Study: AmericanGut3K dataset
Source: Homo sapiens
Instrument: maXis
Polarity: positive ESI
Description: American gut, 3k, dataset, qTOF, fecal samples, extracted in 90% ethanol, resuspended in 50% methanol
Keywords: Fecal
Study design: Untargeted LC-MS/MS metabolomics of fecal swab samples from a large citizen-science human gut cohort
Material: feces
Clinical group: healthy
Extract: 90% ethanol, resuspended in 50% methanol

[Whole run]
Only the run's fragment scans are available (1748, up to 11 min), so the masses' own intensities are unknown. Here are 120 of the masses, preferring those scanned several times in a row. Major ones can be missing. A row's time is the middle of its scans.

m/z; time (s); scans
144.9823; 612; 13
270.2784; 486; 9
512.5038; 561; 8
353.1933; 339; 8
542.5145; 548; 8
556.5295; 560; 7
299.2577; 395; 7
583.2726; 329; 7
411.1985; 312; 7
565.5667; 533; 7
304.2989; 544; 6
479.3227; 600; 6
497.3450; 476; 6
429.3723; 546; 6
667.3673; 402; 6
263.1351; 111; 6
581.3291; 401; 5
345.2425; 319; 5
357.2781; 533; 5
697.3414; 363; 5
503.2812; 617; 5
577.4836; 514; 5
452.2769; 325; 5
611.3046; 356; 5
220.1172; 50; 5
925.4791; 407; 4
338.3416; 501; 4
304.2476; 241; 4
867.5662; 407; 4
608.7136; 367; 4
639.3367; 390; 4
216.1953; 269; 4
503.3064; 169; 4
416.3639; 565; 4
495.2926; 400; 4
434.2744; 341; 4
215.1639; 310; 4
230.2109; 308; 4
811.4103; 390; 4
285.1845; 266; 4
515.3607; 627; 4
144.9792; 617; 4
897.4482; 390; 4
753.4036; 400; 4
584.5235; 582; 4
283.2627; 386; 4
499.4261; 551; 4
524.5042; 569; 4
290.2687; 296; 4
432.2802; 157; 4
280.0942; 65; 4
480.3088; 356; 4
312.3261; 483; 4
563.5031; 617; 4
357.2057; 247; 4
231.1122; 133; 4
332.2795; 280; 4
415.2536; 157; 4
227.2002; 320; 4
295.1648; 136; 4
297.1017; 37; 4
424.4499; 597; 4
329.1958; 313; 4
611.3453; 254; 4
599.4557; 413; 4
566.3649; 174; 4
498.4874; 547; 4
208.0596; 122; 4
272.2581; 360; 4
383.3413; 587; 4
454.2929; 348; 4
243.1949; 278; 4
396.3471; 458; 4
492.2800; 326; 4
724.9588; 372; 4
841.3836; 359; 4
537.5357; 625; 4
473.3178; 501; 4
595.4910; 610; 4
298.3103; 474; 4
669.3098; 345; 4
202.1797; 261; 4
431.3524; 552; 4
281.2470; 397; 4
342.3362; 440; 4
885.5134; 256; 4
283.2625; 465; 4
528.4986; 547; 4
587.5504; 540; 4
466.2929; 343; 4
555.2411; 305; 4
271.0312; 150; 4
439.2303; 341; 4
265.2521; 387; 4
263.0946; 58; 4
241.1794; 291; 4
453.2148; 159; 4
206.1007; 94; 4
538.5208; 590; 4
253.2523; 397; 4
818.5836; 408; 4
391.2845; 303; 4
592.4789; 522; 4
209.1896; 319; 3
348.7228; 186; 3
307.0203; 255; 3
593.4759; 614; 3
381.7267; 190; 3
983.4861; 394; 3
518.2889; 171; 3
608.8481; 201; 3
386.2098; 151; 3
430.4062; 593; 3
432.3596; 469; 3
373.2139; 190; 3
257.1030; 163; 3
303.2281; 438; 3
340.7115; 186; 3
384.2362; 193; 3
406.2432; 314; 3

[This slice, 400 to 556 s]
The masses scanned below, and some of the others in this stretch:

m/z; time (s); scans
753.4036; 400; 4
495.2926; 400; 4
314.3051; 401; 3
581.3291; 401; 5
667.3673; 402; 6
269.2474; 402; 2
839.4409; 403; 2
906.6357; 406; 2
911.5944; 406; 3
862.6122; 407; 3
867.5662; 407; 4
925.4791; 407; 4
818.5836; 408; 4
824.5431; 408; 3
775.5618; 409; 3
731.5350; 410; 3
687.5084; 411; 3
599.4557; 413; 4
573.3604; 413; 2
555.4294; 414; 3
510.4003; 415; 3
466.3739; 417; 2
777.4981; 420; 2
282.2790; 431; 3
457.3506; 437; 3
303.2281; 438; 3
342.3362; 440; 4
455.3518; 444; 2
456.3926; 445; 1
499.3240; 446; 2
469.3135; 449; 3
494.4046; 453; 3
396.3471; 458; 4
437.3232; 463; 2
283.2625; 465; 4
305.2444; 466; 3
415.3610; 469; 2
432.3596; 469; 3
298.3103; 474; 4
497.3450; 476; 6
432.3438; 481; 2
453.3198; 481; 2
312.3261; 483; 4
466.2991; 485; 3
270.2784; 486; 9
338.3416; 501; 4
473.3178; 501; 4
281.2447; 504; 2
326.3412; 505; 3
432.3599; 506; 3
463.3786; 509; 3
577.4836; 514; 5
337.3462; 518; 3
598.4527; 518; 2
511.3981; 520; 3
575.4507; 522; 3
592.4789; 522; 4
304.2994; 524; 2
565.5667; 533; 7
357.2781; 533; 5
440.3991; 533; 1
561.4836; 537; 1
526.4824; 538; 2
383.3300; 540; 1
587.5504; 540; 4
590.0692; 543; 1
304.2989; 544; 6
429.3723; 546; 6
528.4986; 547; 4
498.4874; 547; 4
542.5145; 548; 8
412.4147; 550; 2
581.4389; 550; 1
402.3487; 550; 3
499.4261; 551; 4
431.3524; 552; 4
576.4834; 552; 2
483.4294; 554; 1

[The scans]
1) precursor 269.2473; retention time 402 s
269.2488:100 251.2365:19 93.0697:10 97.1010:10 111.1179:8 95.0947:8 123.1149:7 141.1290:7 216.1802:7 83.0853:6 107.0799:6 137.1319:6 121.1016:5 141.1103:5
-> Precursor loses H2O to 251.2365. Ranked ion formulas (unconfirmed): C17H33O2+ 0.83. Assuming C17H33O2+: fragment formulas: 251.2365 C17H31O+, 137.1319 C10H17+, 121.1016 C9H13+, 97.1010 C7H13+, 93.0697 C7H9+, 83.0853 C6H11+. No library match.

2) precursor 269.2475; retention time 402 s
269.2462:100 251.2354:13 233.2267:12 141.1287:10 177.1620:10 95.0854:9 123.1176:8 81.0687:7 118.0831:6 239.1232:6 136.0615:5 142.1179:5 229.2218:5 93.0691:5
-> Likely formula C17H32O2 ([M+H]+, ion C17H33O2+).

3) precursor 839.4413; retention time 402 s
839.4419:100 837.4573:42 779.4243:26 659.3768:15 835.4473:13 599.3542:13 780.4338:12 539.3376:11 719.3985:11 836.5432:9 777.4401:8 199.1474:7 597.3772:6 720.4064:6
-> Best ion formula, uncertain: C41H68NaO16+. This scan alone may not settle the call.

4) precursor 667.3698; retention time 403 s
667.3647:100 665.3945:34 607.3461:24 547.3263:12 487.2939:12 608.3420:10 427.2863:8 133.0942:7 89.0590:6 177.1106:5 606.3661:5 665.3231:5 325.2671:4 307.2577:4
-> Precursor loses C2H4O2 to 607.3461. Low-mass fragments fit 89.0590 C4H9O2+. Commonly read as 89.0590 (polyethylene glycol unit), though other structures fit. No confident formula. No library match.

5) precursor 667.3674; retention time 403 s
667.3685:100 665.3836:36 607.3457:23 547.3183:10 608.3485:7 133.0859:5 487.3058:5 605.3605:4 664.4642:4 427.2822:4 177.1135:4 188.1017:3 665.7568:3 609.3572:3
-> Precursor loses C2H4O2 to 607.3457, C6H12O6 to 487.3058. Low-mass fragments fit 133.0859 C6H13O3+. No confident formula. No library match.

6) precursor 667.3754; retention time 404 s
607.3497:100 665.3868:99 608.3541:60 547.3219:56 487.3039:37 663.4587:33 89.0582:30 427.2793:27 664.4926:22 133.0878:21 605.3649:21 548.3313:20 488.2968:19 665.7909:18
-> Precursor loses C2H4O2 to 607.3497. No confident formula. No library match.

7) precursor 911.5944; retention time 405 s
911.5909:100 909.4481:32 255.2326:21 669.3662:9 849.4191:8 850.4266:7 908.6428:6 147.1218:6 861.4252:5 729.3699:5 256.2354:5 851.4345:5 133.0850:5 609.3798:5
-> Best ion formula, uncertain: C62H80NaO4+. Another ion of the same compound would help confirm this.

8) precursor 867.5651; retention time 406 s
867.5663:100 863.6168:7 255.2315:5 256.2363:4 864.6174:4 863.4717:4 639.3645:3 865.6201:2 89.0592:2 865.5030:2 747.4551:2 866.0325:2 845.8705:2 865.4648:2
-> Best ion formula, uncertain: C42H84NaO16+. Another ion of the same compound would help confirm this.

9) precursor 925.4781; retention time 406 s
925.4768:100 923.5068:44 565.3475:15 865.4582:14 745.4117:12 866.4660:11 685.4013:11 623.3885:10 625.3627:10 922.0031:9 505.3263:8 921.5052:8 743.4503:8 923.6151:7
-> Best ion formula, uncertain: C45H74NaO18+. This scan alone may not settle the call.
Assigned peaks: 925.4768 C45H74NaO18+ precursor; 866.4660 C45H70O16+•; 865.4582 C45H69O16+; 745.4117 C39H62NaO12+; 685.4013 C32H61O15+; 623.3885 C36H56NaO7+; 565.3475 C33H50NaO6+

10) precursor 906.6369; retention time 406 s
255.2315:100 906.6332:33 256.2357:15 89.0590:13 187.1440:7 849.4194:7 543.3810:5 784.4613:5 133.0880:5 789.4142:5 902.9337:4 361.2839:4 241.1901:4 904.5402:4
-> [M+NH4]+ of C44H88O17; probably CCCCCCCCCCCCCC(=O)OCCOCCOCCOCCOCCOCCOCCOCCOCCOCCOCCOCCOCCOCCOCCO or a near isomer. Class: Fatty Acyls. This scan alone may not settle the call.
Assigned peaks: 906.6332 C44H92NO17+ precursor; 255.2315 C16H31O2+; 89.0590 C4H9O2+

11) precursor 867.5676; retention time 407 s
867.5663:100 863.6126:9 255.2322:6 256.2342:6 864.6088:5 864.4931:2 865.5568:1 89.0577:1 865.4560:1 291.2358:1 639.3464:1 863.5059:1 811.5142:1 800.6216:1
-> Best ion formula, uncertain: C42H84NaO16+. Another ion of the same compound would help confirm this.

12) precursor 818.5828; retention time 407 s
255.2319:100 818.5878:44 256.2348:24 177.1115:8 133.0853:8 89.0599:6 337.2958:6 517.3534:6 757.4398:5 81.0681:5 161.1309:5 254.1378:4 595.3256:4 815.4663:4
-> [M+NH4]+ of C40H80O15; a weak lead is CCCCCCCCCCCCCC(=O)OCCOCCOCCOCCOCCOCCOCCOCCOCCOCCOCCOCCOCCO or something close to it. This scan alone may not settle the call.
Assigned peaks: 818.5878 C40H84NO15+ precursor; 255.2319 C16H31O2+; 254.1378 C13H20NO4+; 177.1115 C8H17O4+; 161.1309 C12H17+; 133.0853 C6H13O3+; 89.0599 C4H9O2+

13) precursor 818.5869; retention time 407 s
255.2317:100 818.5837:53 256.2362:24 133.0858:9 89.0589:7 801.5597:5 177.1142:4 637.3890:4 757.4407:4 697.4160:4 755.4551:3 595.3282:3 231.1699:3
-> [M+NH4]+ of C40H80O15; a weak lead is CCCCCCCCCCCCCC(=O)OCCOCCOCCOCCOCCOCCOCCOCCOCCOCCOCCOCCOCCO or something close to it. This scan alone may not settle the call.
Assigned peaks: 818.5837 C40H84NO15+ precursor; 255.2317 C16H31O2+; 133.0858 C6H13O3+; 89.0589 C4H9O2+

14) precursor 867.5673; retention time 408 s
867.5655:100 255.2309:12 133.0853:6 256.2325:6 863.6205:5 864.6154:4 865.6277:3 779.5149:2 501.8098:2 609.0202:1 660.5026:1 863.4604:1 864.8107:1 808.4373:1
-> Best ion formula, uncertain: C42H84NaO16+. Another ion of the same compound would help confirm this.

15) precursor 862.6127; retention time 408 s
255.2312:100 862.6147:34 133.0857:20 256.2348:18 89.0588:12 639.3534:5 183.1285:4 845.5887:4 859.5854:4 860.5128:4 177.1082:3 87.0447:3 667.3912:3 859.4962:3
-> Low-mass fragments fit 133.0857 C6H13O3+, 89.0588 C4H9O2+. Commonly read as 133.0857 (polyethylene glycol unit), though other structures fit. No confident formula. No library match. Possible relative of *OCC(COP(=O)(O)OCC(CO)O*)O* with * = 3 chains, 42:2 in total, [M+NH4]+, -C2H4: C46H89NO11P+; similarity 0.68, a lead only.

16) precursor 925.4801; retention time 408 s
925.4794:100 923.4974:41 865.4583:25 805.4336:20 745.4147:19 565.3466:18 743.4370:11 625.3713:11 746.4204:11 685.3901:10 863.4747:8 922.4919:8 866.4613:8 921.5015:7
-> Best ion formula, uncertain: C45H74NaO18+. This scan alone may not settle the call.
Assigned peaks: 925.4794 C45H74NaO18+ precursor; 865.4583 C45H69O16+; 863.4747 C44H72NaO15+ (loss of CH2O3); 746.4204 C39H63NaO12+•; 685.3901 C37H58NaO10+; 565.3466 C33H50NaO6+

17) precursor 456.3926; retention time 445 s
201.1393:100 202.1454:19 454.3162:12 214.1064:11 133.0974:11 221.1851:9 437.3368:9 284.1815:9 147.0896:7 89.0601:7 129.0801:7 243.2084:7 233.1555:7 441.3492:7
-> Low-mass fragments fit 89.0601 C4H9O2+. No confident formula. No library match.

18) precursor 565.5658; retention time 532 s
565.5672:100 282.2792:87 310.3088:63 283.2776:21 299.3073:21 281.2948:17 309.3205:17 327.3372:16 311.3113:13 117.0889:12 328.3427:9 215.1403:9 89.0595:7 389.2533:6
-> Likely formula C36H72N2O2 ([M+H]+, ion C36H73N2O2+).
Structure candidates for C36H72N2O2 [M+H]+, most likely first: N-[2-(hexadecanoylamino)ethyl]octadecanamide, CCCCCCCCCCCCCCCCCC(=O)NCCNC(=O)CCCCCCCCCCCCCCC (0.21); N-[4-(hexadecanoylamino)butyl]hexadecanamide, CCCCCCCCCCCCCCCC(=O)NCCCCNC(=O)CCCCCCCCCCCCCCC (0.11); other (0.68)
Assigned peaks: 565.5672 C36H73N2O2+ precursor; 327.3372 C20H43N2O+; 310.3088 C20H40NO+; 282.2792 C18H36NO+; 281.2948 C18H37N2+

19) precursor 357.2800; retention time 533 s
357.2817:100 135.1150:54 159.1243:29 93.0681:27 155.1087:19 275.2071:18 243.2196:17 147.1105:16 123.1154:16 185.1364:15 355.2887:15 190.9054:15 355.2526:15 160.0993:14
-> No confident formula. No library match.

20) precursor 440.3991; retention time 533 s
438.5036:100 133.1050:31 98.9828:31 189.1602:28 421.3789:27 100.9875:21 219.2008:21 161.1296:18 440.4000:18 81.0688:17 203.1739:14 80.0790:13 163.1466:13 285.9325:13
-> Low-mass fragments fit 163.1466 C12H19+, 81.0688 C6H9+. No confident formula. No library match.

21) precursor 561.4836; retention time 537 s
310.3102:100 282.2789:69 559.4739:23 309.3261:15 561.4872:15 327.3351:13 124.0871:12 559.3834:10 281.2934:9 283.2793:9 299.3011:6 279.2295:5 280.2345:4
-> Best ion formula, uncertain: C36H65O4+. This scan alone may not settle the call.

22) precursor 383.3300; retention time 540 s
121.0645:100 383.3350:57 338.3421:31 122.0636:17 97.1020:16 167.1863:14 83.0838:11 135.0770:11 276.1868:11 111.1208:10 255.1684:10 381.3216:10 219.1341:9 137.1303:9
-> Low-mass fragments fit 121.0645 C8H9O+. No confident formula. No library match.

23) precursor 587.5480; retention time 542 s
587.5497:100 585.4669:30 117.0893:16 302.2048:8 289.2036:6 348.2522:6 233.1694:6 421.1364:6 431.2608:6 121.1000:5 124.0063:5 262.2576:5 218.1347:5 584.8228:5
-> Best ion formula, uncertain: C36H72N2NaO2+. Another ion of the same compound would help confirm this.

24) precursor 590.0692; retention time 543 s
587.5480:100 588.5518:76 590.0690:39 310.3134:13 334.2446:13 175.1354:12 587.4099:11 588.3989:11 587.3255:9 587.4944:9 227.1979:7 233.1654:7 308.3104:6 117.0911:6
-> Reads as inorganic or metal-containing ion. This scan alone may not settle the call.

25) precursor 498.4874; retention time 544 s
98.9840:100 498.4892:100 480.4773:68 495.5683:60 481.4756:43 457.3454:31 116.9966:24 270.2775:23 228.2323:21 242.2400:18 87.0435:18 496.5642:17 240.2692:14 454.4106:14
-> Best ion formula, uncertain: C31H64NO3+. Much of the strong signal is not assigned to this ion.

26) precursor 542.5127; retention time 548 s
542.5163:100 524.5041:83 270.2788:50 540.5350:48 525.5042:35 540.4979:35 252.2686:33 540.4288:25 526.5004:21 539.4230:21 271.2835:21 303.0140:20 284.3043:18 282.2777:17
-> No confident formula. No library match.

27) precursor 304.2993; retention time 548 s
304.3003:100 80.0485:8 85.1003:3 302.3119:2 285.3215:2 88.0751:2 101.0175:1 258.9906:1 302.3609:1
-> [M]+ of C21H38N; a weak lead is Cetylpyridinium, CCCCCCCCCCCCCCCC[n+]1ccccc1 or something close to it. Class: Pyridines and derivatives.
Assigned peaks: 304.3003 C21H38N+ precursor; 85.1003 C6H13+; 80.0485 C5H6N+

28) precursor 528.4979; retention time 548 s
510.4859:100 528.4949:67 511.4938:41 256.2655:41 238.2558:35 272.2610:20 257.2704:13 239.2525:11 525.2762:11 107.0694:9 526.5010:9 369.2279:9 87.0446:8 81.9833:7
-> Likely the lipid Cer 32:0;O3 (C32H65NO4, [M+H]+).
Assigned peaks: 528.4949 C32H66NO4+ precursor; 510.4859 C32H64NO3+ (loss of H2O); 107.0694 C4H11O3+; 87.0446 C4H7O2+

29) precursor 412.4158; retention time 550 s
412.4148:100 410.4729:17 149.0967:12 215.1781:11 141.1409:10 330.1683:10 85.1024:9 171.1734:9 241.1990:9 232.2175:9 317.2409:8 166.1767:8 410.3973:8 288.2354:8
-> Best ion formula, uncertain: C26H54NO2+. This scan alone may not settle the call.

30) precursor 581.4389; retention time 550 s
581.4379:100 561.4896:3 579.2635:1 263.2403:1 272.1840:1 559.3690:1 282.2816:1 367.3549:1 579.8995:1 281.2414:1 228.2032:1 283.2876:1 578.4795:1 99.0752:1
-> Best ion formula, uncertain: C32H62NaO7+. This scan alone may not settle the call.

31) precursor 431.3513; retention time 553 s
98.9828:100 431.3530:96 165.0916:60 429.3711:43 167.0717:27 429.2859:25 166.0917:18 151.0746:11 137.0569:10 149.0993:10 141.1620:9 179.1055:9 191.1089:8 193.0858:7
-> Best ion formula, uncertain: C28H47O3+. This scan alone may not settle the call.

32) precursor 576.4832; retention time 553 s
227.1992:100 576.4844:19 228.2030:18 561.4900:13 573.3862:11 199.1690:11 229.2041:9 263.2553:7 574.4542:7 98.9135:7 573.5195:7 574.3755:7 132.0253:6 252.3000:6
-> Best ion formula, uncertain: C32H66NO7+. This scan alone may not settle the call.
Assigned peaks: 576.4844 C32H66NO7+ precursor; 227.1992 C14H27O2+; 199.1690 C12H23O2+

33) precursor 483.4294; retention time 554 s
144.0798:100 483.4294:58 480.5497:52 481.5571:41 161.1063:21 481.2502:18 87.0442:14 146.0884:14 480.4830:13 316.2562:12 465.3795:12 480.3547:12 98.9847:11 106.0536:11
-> [M+H]+ of C32H54N2O; probably Tryptamide 482.4, CCCCCCCCCCCCCCCCCCCCCC(=O)NCCc1c[nH]c2ccccc12 or a near isomer. Much of the strong signal is not assigned to this ion.

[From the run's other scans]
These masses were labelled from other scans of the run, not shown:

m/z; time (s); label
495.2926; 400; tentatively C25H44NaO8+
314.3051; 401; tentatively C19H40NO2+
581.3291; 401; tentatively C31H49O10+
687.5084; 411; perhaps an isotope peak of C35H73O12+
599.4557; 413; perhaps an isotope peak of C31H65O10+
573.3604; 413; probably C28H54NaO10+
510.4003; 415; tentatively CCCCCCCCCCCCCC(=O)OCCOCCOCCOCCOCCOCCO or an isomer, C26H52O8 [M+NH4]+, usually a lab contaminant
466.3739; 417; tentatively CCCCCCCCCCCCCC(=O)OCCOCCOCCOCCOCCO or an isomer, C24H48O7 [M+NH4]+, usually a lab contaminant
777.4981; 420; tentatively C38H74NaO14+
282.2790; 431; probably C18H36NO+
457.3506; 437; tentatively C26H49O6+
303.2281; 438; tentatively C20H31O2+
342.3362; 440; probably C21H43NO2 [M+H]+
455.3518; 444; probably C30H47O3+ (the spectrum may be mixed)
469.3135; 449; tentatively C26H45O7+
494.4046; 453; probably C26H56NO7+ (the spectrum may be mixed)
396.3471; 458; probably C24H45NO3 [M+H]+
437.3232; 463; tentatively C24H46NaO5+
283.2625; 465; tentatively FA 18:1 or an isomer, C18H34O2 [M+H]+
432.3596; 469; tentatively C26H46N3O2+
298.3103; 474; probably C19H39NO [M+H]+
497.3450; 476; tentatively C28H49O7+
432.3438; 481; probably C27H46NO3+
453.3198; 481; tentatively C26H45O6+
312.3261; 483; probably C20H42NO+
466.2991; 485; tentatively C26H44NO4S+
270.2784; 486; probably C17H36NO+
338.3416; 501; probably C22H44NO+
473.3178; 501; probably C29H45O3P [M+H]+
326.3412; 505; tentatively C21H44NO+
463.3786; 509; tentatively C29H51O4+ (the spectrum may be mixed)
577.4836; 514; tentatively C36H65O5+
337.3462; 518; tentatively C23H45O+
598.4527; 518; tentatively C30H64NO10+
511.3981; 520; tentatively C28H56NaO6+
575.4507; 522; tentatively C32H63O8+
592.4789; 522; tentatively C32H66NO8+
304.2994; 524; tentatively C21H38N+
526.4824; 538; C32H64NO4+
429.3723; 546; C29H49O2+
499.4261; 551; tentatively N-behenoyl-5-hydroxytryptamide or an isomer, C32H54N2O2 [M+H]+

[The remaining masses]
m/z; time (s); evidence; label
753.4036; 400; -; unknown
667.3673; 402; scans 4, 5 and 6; unknown
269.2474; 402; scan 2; probably C17H32O2 [M+H]+
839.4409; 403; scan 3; tentatively C41H68NaO16+
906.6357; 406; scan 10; likely CCCCCCCCCCCCCC(=O)OCCOCCOCCOCCOCCOCCOCCOCCOCCOCCOCCOCCOCCOCCOCCO or an isomer, C44H88O17 [M+NH4]+, usually a lab contaminant
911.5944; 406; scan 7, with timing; tentatively C62H80NaO4+, though it may just be [M+Na]+ of the molecule that gives 906.6357 (C44H88O17), usually a lab contaminant
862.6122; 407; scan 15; unknown
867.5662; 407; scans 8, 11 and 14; tentatively C42H84NaO16+
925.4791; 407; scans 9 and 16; tentatively C45H74NaO18+
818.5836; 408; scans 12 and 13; tentatively CCCCCCCCCCCCCC(=O)OCCOCCOCCOCCOCCOCCOCCOCCOCCOCCOCCOCCOCCO or an isomer, C40H80O15 [M+NH4]+, usually a lab contaminant
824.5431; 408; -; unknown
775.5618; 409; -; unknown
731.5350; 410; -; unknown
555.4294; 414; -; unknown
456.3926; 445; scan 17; unknown
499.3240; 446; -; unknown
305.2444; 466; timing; probably [M+Na]+ of the molecule that gives 283.2625 (tentatively FA 18:1 or an isomer)
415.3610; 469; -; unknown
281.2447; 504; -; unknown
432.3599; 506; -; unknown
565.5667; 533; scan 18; probably C36H72N2O2 [M+H]+
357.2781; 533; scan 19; unknown
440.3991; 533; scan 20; unknown
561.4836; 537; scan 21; tentatively C36H65O4+
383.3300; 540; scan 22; unknown
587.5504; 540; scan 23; tentatively C36H72N2NaO2+
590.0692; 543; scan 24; probably an inorganic or metal-containing ion
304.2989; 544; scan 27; tentatively Cetylpyridinium or an isomer, C21H38N [M]+, usually a lab contaminant
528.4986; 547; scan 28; likely Cer 32:0;O3, C32H65NO4 [M+H]+
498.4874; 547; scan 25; tentatively C31H64NO3+ (the spectrum may be mixed)
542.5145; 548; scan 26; unknown
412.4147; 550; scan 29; tentatively C26H54NO2+
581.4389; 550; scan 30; tentatively C32H62NaO7+
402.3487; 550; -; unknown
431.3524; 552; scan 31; tentatively C28H47O3+
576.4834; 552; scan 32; tentatively C32H66NO7+
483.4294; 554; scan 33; likely Tryptamide 482.4 or an isomer, C32H54N2O [M+H]+ (the spectrum may be mixed)

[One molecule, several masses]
- At 465 s, 2 masses probably come from one molecule, tentatively FA 18:1 or an isomer (C18H34O2): 283.2625 [M+H]+ and 305.2444 [M+Na]+.